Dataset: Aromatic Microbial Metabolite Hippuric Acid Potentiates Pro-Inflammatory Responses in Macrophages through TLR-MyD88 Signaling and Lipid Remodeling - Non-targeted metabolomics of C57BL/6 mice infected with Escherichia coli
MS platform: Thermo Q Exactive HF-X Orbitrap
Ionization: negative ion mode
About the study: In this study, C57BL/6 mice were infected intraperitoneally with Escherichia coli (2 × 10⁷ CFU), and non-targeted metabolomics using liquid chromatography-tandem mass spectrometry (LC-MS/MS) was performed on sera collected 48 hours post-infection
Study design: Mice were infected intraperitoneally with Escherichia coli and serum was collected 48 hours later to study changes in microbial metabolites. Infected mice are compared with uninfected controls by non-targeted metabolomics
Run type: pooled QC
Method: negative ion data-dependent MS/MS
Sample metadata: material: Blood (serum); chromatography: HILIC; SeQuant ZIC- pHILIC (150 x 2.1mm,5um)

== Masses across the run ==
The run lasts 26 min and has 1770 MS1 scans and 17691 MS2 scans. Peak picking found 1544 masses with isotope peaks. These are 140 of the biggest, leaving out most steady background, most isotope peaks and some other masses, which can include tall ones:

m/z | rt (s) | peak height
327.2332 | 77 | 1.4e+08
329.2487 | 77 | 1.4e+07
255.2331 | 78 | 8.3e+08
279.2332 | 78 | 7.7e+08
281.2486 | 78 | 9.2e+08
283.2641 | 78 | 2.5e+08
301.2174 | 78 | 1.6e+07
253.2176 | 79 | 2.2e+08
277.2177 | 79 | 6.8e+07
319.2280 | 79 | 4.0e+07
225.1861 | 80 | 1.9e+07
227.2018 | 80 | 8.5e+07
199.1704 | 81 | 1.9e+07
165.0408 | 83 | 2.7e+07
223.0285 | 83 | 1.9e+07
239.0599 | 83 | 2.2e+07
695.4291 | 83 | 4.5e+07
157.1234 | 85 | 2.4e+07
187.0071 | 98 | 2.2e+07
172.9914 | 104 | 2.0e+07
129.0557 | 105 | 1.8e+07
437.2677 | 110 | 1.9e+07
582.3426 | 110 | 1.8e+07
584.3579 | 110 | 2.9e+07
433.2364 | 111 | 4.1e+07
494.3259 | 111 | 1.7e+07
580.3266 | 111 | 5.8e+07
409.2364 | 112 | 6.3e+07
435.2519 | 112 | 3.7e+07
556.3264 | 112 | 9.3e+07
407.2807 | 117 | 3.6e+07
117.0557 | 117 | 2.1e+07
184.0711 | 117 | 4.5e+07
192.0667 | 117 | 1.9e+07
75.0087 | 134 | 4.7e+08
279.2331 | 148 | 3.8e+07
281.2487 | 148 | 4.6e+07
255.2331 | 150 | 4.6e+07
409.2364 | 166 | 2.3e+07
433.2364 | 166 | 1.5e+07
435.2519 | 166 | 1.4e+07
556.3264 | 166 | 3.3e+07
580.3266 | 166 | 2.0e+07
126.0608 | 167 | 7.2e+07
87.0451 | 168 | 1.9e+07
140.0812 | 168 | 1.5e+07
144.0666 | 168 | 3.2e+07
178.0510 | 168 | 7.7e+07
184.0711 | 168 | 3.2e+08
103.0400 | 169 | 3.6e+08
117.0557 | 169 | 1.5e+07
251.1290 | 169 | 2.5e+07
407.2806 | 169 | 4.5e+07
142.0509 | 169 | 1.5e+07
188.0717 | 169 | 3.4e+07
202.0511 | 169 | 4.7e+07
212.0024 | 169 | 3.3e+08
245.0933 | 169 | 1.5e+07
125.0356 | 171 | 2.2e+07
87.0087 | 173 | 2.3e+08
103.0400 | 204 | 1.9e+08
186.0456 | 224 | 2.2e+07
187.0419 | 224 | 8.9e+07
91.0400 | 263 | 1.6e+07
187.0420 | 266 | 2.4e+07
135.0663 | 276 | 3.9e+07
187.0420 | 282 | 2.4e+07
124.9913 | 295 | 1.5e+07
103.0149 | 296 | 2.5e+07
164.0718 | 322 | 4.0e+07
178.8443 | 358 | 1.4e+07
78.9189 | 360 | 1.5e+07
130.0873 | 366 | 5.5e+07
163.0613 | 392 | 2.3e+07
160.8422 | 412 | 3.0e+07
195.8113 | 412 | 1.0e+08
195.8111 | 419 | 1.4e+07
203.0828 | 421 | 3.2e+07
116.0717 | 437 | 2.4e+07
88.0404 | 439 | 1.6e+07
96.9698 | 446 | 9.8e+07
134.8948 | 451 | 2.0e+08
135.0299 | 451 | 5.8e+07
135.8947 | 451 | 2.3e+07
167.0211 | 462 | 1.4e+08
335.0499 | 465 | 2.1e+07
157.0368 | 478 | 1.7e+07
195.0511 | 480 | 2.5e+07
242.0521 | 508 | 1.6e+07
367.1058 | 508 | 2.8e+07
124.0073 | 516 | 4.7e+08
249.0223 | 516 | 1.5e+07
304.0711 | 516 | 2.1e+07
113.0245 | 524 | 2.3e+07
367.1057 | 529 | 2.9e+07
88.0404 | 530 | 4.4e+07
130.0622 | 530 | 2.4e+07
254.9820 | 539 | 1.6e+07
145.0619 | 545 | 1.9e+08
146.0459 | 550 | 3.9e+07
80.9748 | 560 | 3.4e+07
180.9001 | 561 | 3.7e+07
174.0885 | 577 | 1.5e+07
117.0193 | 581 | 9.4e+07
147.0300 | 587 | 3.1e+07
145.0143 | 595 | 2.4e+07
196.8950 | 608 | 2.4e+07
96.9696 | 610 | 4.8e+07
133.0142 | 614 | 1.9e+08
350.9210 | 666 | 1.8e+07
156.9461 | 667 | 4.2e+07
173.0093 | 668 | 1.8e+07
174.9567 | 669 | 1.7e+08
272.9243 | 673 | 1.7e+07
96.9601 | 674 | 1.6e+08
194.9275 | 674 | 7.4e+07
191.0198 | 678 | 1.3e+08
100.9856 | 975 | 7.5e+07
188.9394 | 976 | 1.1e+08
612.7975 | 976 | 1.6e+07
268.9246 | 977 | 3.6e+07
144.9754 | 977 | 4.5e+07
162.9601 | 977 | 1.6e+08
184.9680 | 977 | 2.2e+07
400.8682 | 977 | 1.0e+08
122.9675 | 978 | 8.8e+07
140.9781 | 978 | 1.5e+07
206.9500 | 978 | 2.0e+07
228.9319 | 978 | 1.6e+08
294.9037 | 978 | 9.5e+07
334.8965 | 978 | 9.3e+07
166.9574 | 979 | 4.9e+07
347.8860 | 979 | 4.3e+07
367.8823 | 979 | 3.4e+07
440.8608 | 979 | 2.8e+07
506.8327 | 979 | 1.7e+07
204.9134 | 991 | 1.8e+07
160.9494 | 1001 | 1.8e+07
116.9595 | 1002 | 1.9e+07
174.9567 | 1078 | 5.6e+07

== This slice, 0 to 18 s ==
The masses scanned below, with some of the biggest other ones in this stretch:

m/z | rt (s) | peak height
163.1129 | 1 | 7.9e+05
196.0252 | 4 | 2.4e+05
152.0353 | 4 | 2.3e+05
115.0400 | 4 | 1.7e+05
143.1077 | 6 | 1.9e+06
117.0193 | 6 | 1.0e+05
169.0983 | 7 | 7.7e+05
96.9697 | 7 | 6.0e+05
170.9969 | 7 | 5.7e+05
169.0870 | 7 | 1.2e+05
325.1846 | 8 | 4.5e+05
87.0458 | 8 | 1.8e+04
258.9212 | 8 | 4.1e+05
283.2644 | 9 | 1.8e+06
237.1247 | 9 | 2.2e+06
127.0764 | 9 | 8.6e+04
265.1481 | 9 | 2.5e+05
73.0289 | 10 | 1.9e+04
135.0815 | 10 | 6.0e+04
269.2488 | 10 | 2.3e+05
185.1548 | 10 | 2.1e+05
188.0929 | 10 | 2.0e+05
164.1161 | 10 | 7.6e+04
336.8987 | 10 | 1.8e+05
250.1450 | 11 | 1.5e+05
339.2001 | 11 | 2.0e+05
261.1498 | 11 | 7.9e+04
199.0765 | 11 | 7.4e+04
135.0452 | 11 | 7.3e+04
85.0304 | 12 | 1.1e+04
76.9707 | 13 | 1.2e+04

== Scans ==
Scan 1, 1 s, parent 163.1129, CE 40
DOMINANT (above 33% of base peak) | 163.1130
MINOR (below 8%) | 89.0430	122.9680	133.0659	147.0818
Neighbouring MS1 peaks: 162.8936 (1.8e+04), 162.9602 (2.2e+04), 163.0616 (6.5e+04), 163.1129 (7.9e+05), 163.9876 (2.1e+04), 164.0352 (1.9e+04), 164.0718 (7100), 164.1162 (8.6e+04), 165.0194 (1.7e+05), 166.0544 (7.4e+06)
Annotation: Ion C11H15O-, likely [M-H]- of C11H16O; structure open.
Chance of each structure for C11H16O [M-H]-: 4-tert-Amylphenol, CCC(C)(C)c1ccc(O)cc1 (35%) | 4-tert-Butyl-2-methylphenol, Cc1cc(C(C)(C)C)ccc1O (4%) | none of these (61%)
Fragment ions: m/z 133.0659 C9H9O- (loss of C2H6) | m/z 147.0818 C10H11O- (loss of CH4) | m/z 163.1130 precursor

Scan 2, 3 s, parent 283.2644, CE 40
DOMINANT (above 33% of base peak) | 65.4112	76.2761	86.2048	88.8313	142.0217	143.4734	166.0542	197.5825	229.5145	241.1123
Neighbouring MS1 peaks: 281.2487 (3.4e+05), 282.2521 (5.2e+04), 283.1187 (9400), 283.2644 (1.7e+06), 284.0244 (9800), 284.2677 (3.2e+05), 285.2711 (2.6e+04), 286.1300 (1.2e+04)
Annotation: The ion is C18H35O2-. Some main peaks are unassigned, so the spectrum may be mixed.

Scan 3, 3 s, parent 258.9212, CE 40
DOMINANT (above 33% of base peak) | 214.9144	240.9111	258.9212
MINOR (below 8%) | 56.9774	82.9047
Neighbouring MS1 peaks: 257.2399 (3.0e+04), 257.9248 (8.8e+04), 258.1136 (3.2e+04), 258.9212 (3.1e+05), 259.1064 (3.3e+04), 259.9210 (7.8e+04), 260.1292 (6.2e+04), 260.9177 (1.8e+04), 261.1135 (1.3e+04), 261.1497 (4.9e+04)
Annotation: Likely inorganic or metal-containing ion.

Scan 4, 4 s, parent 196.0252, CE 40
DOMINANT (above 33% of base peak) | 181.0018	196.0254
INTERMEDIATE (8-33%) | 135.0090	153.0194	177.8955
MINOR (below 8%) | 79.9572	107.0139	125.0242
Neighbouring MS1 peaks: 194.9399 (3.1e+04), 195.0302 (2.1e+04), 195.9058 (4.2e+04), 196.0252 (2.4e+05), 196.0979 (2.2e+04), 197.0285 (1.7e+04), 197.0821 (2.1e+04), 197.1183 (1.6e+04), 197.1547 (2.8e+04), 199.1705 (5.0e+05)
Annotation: Ion C8H6NO5-, likely [M-H]- of C8H7NO5; structure open. Class: Benzene and substituted derivatives.
Chance of each structure for C8H7NO5 [M-H]-: 5-Nitrovanillin, COc1cc(C=O)cc([N+](=O)[O-])c1O (39%) | (4-hydroxy-3-methoxyphenyl)-nitromethanone, COc1cc(C(=O)[N+](=O)[O-])ccc1O (3%) | none of these (58%)
Fragment ions: m/z 125.0242 C6H5O3- (loss of C2HNO2) | m/z 153.0194 C7H5O4- (loss of HNCO) | m/z 196.0254 precursor

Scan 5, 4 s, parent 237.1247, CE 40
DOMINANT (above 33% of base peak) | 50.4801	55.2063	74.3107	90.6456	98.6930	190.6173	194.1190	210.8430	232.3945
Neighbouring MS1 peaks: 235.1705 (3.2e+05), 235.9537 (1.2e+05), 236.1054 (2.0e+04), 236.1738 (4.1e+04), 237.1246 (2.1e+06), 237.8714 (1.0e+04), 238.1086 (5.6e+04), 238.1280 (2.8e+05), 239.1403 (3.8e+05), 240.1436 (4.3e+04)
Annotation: Tentative composition C12H17N2O3-. A better scan would help confirm this. Some main peaks are unassigned, so the spectrum may be mixed.

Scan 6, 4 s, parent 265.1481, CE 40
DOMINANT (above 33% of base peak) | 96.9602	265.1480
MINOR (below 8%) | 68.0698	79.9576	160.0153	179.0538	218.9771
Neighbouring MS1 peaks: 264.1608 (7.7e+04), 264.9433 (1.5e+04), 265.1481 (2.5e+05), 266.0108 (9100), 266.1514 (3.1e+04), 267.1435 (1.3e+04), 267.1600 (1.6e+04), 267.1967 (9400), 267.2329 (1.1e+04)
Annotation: Ion C12H25O4S-, likely [M-H]- of C12H26O4S; structure open. Class: Organic sulfuric acids and derivatives.
Fragment ions: m/z 96.9602 HO4S- | m/z 265.1480 precursor

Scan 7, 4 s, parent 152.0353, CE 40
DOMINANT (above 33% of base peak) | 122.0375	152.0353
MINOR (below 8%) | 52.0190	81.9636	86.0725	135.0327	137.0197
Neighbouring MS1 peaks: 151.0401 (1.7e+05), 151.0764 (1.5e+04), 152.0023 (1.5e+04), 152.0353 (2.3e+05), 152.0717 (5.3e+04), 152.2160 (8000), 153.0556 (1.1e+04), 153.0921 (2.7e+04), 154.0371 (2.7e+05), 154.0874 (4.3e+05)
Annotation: Ion C7H6NO3-, likely [M-H]- of C7H7NO3; structure open.

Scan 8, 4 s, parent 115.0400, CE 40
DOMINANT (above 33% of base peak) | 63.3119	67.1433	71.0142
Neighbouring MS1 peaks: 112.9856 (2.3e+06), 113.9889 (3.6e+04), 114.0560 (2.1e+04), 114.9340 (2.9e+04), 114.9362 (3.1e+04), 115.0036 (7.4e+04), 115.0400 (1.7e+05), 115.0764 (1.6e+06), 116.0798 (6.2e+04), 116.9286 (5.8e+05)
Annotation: The ion is C5H7O3-. A better scan would help confirm this. The spectrum may be mixed.

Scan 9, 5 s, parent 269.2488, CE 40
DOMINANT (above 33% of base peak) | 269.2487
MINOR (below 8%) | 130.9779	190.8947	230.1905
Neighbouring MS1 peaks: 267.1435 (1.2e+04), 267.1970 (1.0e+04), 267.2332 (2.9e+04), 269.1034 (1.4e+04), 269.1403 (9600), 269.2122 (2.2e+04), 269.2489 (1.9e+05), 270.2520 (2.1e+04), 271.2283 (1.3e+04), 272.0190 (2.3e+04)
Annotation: Tentative composition C17H33O2-.

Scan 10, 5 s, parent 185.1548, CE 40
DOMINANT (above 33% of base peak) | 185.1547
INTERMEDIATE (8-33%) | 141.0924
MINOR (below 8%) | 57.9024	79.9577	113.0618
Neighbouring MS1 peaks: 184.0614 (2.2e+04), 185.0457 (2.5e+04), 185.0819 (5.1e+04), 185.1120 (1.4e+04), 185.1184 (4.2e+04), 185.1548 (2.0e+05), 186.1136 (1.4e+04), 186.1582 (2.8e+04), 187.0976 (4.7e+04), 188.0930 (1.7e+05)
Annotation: Ion C11H21O2-, likely [M-H]- of C11H22O2; structure open.
Fragment ions: m/z 113.0618 C6H9O2- (loss of C5H12) | m/z 141.0924 C8H13O2- (loss of C3H8) | m/z 185.1547 precursor

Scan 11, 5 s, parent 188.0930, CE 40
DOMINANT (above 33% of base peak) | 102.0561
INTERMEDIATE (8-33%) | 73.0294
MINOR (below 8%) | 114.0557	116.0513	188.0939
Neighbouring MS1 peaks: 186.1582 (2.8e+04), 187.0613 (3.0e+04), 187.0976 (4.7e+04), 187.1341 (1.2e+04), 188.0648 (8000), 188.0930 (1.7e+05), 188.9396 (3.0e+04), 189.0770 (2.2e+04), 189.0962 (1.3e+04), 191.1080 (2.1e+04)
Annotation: The ion is C8H14NO4-. Class: Carboxylic acids and derivatives.
Fragment ions: m/z 73.0294 C3H5O2- | m/z 102.0561 C4H8NO2- (loss of C4H6O2) | m/z 114.0557 C5H8NO2- (loss of C3H6O2) | m/z 116.0513 C8H6N- | m/z 188.0939 precursor

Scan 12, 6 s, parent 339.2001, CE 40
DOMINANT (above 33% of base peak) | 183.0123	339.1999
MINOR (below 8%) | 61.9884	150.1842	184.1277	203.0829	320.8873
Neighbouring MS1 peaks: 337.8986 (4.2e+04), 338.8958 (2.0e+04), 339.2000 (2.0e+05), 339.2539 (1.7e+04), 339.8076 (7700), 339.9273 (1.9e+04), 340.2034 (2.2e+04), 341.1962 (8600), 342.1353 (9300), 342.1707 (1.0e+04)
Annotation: Tentative formulas, best first: C19H31O3S-, score 0.19.

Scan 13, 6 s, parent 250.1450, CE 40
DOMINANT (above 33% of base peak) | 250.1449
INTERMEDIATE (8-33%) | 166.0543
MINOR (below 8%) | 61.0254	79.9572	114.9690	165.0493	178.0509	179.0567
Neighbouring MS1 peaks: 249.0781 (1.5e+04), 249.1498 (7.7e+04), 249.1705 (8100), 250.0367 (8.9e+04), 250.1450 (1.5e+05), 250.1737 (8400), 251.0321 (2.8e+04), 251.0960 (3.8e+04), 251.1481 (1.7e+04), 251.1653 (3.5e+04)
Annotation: Tentative composition C14H20NO3-. A better scan would help confirm this.

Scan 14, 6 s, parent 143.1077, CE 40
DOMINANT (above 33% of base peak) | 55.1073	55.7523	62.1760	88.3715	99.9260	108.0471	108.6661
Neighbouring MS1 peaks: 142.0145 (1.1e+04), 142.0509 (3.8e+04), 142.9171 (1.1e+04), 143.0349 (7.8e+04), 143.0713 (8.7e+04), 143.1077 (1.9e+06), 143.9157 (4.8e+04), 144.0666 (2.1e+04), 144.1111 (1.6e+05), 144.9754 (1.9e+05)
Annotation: Tentative composition C8H15O2-. A better scan would help confirm this. Some main peaks are unassigned, so the spectrum may be mixed.

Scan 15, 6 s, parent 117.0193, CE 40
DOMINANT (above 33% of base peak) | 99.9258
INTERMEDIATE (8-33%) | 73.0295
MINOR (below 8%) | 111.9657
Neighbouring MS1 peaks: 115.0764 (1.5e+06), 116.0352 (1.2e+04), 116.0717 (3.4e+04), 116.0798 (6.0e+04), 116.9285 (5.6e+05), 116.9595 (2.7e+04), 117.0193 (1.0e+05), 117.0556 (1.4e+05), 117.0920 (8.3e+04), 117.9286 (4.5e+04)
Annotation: The ion is C4H5O4-. The spectrum may be mixed.

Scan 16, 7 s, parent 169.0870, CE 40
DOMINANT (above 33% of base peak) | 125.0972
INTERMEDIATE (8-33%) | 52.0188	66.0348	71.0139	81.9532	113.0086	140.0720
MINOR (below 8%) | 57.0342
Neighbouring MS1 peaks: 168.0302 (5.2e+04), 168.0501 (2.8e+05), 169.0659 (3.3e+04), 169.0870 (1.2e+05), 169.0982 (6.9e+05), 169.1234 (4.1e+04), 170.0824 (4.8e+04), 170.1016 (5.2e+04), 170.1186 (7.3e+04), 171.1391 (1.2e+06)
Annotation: Ion C9H13O3-, likely [M-H]- of C9H14O3; structure open.
Chance of each structure for C9H14O3 [M-H]-: CC(=O)C1CC(C(=O)O)C1(C)C (7%) | 2,2-dimethyl-4-oxocyclohexane-1-carboxylic acid, CC1(C)CC(=O)CCC1C(=O)O (7%) | 3,3-dimethyl-4-oxocyclohexane-1-carboxylic acid, CC1(C)CC(C(=O)O)CCC1=O (5%) | 2,2-dimethyl-5-oxocyclohexane-1-carboxylic acid, CC1(C)CCC(=O)CC1C(=O)O (4%) | 1-methyl-2-oxabicyclo[2.2.2]octane-3-carboxylic acid, CC12CCC(CC1)C(C(=O)O)O2 (3%) | none of these (74%)
Fragment ions: m/z 57.0342 C3H5O- | m/z 71.0139 C3H3O2- (loss of C6H10O) | m/z 125.0972 C8H13O- (loss of CO2)

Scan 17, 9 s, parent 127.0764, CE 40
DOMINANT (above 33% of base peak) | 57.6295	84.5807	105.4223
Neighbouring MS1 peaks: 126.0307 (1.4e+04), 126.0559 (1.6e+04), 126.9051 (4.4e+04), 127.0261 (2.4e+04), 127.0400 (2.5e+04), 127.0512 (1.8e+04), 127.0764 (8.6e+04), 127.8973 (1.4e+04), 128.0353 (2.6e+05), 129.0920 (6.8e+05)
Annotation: The ion is C7H11O2-. Possibly formed in the source. The spectrum may be mixed.

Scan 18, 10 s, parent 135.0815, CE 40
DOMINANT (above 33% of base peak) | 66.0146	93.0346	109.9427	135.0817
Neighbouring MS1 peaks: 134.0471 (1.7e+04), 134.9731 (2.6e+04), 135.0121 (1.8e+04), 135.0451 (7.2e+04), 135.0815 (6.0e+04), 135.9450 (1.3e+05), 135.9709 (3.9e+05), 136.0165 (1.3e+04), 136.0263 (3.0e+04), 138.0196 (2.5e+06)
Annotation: Ion C9H11O-, likely [M-H]- of C9H12O; structure open. The spectrum may be mixed.

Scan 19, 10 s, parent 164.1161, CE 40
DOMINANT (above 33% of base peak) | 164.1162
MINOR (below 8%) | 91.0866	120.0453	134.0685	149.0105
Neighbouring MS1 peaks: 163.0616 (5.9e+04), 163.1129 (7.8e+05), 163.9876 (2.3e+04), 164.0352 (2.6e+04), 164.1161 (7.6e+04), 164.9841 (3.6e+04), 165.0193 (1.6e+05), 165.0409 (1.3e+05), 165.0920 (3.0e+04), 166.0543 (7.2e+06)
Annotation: Tentative composition C11H15O-. The selected precursor is its M+1 isotope peak.

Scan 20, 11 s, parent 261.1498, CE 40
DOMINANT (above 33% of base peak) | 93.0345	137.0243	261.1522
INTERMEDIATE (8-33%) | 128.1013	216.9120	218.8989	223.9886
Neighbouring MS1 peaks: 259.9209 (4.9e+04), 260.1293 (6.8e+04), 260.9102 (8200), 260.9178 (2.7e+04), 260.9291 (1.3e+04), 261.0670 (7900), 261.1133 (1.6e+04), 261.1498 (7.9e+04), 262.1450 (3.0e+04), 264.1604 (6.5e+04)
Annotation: Tentative formulas, best first: C16H21O3-, score 0.67. The first would be C16H22O3 as [M-H]-. If C16H21O3-: fragment formulas: 137.0243 C7H5O3-, 93.0345 C6H5O-.

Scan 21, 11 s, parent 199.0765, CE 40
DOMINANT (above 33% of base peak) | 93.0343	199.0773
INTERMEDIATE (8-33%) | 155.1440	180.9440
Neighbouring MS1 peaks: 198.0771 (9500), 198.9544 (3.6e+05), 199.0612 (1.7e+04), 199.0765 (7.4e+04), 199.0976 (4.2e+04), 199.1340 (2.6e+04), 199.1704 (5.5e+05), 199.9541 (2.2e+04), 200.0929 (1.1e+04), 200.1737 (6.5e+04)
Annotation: Ion C13H11O2-, likely [M-H]- of C13H12O2; structure open.
Fragment ions: m/z 93.0343 C6H5O- | m/z 199.0773 precursor

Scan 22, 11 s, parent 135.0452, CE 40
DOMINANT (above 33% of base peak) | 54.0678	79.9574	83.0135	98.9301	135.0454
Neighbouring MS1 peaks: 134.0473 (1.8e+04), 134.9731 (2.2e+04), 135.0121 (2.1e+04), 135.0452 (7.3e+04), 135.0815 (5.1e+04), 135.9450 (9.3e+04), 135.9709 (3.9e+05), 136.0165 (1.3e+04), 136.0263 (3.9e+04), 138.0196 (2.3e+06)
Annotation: Tentative composition C8H7O2-. Possibly formed in the source. The spectrum may be mixed.

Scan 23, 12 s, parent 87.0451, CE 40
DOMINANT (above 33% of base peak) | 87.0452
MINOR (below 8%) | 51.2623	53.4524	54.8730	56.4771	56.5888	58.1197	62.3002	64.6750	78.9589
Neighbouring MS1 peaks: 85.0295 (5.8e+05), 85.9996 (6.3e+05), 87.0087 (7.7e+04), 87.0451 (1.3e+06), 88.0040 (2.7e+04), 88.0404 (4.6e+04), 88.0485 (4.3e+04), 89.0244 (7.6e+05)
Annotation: The ion is C4H7O2-. Possibly formed in the source.

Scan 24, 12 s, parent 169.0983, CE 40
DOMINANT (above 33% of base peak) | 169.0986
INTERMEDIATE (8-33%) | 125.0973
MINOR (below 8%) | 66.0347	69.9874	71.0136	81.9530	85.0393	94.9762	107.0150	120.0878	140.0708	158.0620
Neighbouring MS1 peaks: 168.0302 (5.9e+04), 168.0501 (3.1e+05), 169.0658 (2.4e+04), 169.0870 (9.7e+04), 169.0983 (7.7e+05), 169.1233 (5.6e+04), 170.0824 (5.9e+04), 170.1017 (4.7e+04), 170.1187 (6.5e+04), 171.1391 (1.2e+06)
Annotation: The ion is C8H13N2O2-. A better scan would help confirm this.

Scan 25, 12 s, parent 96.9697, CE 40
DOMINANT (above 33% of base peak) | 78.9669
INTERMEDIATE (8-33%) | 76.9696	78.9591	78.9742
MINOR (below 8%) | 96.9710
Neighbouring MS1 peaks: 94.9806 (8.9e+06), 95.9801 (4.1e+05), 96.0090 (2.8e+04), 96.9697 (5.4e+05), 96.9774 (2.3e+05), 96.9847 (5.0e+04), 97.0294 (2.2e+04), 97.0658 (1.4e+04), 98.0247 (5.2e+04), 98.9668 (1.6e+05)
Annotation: Likely inorganic or metal-containing ion.

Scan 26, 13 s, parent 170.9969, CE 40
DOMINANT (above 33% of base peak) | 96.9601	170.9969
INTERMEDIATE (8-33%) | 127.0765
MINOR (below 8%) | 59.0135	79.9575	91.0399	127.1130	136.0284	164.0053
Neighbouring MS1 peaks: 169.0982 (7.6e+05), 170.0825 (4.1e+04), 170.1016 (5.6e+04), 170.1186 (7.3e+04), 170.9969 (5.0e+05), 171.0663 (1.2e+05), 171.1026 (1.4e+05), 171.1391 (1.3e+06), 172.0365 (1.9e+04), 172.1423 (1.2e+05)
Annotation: The ion is C3H7O6S-. Class: Organic sulfuric acids and derivatives.
Fragment ions: m/z 59.0135 C2H3O2- | m/z 96.9601 HO4S- (loss of C3H6O2) | m/z 170.9969 precursor

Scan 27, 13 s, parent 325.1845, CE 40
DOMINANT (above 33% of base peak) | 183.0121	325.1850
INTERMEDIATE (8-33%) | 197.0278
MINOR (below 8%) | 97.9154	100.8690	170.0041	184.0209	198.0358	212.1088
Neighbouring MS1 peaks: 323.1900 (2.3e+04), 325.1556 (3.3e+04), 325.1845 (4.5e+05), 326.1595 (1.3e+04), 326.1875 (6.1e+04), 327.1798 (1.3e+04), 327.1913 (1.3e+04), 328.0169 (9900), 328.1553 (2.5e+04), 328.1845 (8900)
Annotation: [M-H]- of C18H30O3S; a weak lead is 4-dodecan-6-ylbenzenesulfonic acid, CCCCCCC(CCCCC)c1ccc(S(=O)(=O)O)cc1 or something close to it.
Fragment ions: m/z 183.0121 C8H7O3S- | m/z 197.0278 C9H9O3S- | m/z 325.1850 precursor

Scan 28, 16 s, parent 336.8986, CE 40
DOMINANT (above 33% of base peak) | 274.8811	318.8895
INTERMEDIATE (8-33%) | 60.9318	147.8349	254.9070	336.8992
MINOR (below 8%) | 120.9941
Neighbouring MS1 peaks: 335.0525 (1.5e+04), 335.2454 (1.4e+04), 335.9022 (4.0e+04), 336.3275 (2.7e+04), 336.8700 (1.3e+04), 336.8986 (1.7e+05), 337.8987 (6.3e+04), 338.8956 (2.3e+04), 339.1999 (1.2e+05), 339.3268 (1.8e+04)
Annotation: Likely inorganic or metal-containing ion.

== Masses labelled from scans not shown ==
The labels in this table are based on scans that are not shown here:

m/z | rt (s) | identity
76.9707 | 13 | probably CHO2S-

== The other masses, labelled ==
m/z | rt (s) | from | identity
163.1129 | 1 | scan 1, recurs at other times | probably C11H16O [M-H]- (perhaps background, or a peak's tail)
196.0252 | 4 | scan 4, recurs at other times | probably C8H7NO5 [M-H]- (perhaps background, or a peak's tail)
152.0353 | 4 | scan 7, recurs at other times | probably C7H7NO3 [M-H]- (perhaps background, or a peak's tail)
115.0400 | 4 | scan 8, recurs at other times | probably C5H7O3- (the spectrum may be mixed) (perhaps background, or a peak's tail)
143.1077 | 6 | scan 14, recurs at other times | tentatively C8H15O2- (the spectrum may be mixed) (perhaps background, or a peak's tail)
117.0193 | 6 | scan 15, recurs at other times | probably C4H5O4- (the spectrum may be mixed) (perhaps background, or a peak's tail)
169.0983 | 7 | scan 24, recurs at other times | probably C8H13N2O2- (perhaps background, or a peak's tail)
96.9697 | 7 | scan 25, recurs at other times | probably an inorganic or metal-containing ion (perhaps background, or a peak's tail)
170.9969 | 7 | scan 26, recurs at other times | C3H7O6S- (perhaps background, or a peak's tail)
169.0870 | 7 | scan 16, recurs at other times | probably C9H14O3 [M-H]- (perhaps background, or a peak's tail)
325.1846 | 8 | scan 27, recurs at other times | tentatively 4-dodecan-6-ylbenzenesulfonic acid or an isomer, C18H30O3S [M-H]-, usually a lab contaminant (perhaps background, or a peak's tail)
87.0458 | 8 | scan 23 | probably C4H7O2-
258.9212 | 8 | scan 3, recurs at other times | probably an inorganic or metal-containing ion (perhaps background, or a peak's tail)
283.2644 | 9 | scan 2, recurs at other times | probably C18H35O2- (the spectrum may be mixed) (perhaps background, or a peak's tail)
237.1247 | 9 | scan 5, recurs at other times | tentatively C12H17N2O3- (the spectrum may be mixed) (perhaps background, or a peak's tail)
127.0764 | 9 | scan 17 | probably C7H11O2- (the spectrum may be mixed)
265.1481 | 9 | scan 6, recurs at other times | probably C12H26O4S [M-H]- (perhaps background, or a peak's tail)
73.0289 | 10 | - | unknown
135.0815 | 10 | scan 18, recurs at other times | probably C9H12O [M-H]- (the spectrum may be mixed) (perhaps background, or a peak's tail)
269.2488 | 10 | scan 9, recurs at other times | tentatively C17H33O2- (perhaps background, or a peak's tail)
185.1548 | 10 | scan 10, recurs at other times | probably C11H22O2 [M-H]- (perhaps background, or a peak's tail)
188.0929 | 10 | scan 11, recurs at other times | C8H14NO4- (perhaps background, or a peak's tail)
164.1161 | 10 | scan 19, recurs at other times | perhaps an isotope peak of C11H15O- (perhaps background, or a peak's tail)
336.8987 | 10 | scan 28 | probably an inorganic or metal-containing ion
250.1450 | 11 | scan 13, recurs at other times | tentatively C14H20NO3- (perhaps background, or a peak's tail)
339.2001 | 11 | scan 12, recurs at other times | unknown (perhaps background, or a peak's tail)
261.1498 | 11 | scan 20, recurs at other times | unknown (perhaps background, or a peak's tail)
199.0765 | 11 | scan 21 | probably C13H12O2 [M-H]-
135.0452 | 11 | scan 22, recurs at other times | tentatively C8H7O2- (the spectrum may be mixed) (perhaps background, or a peak's tail)
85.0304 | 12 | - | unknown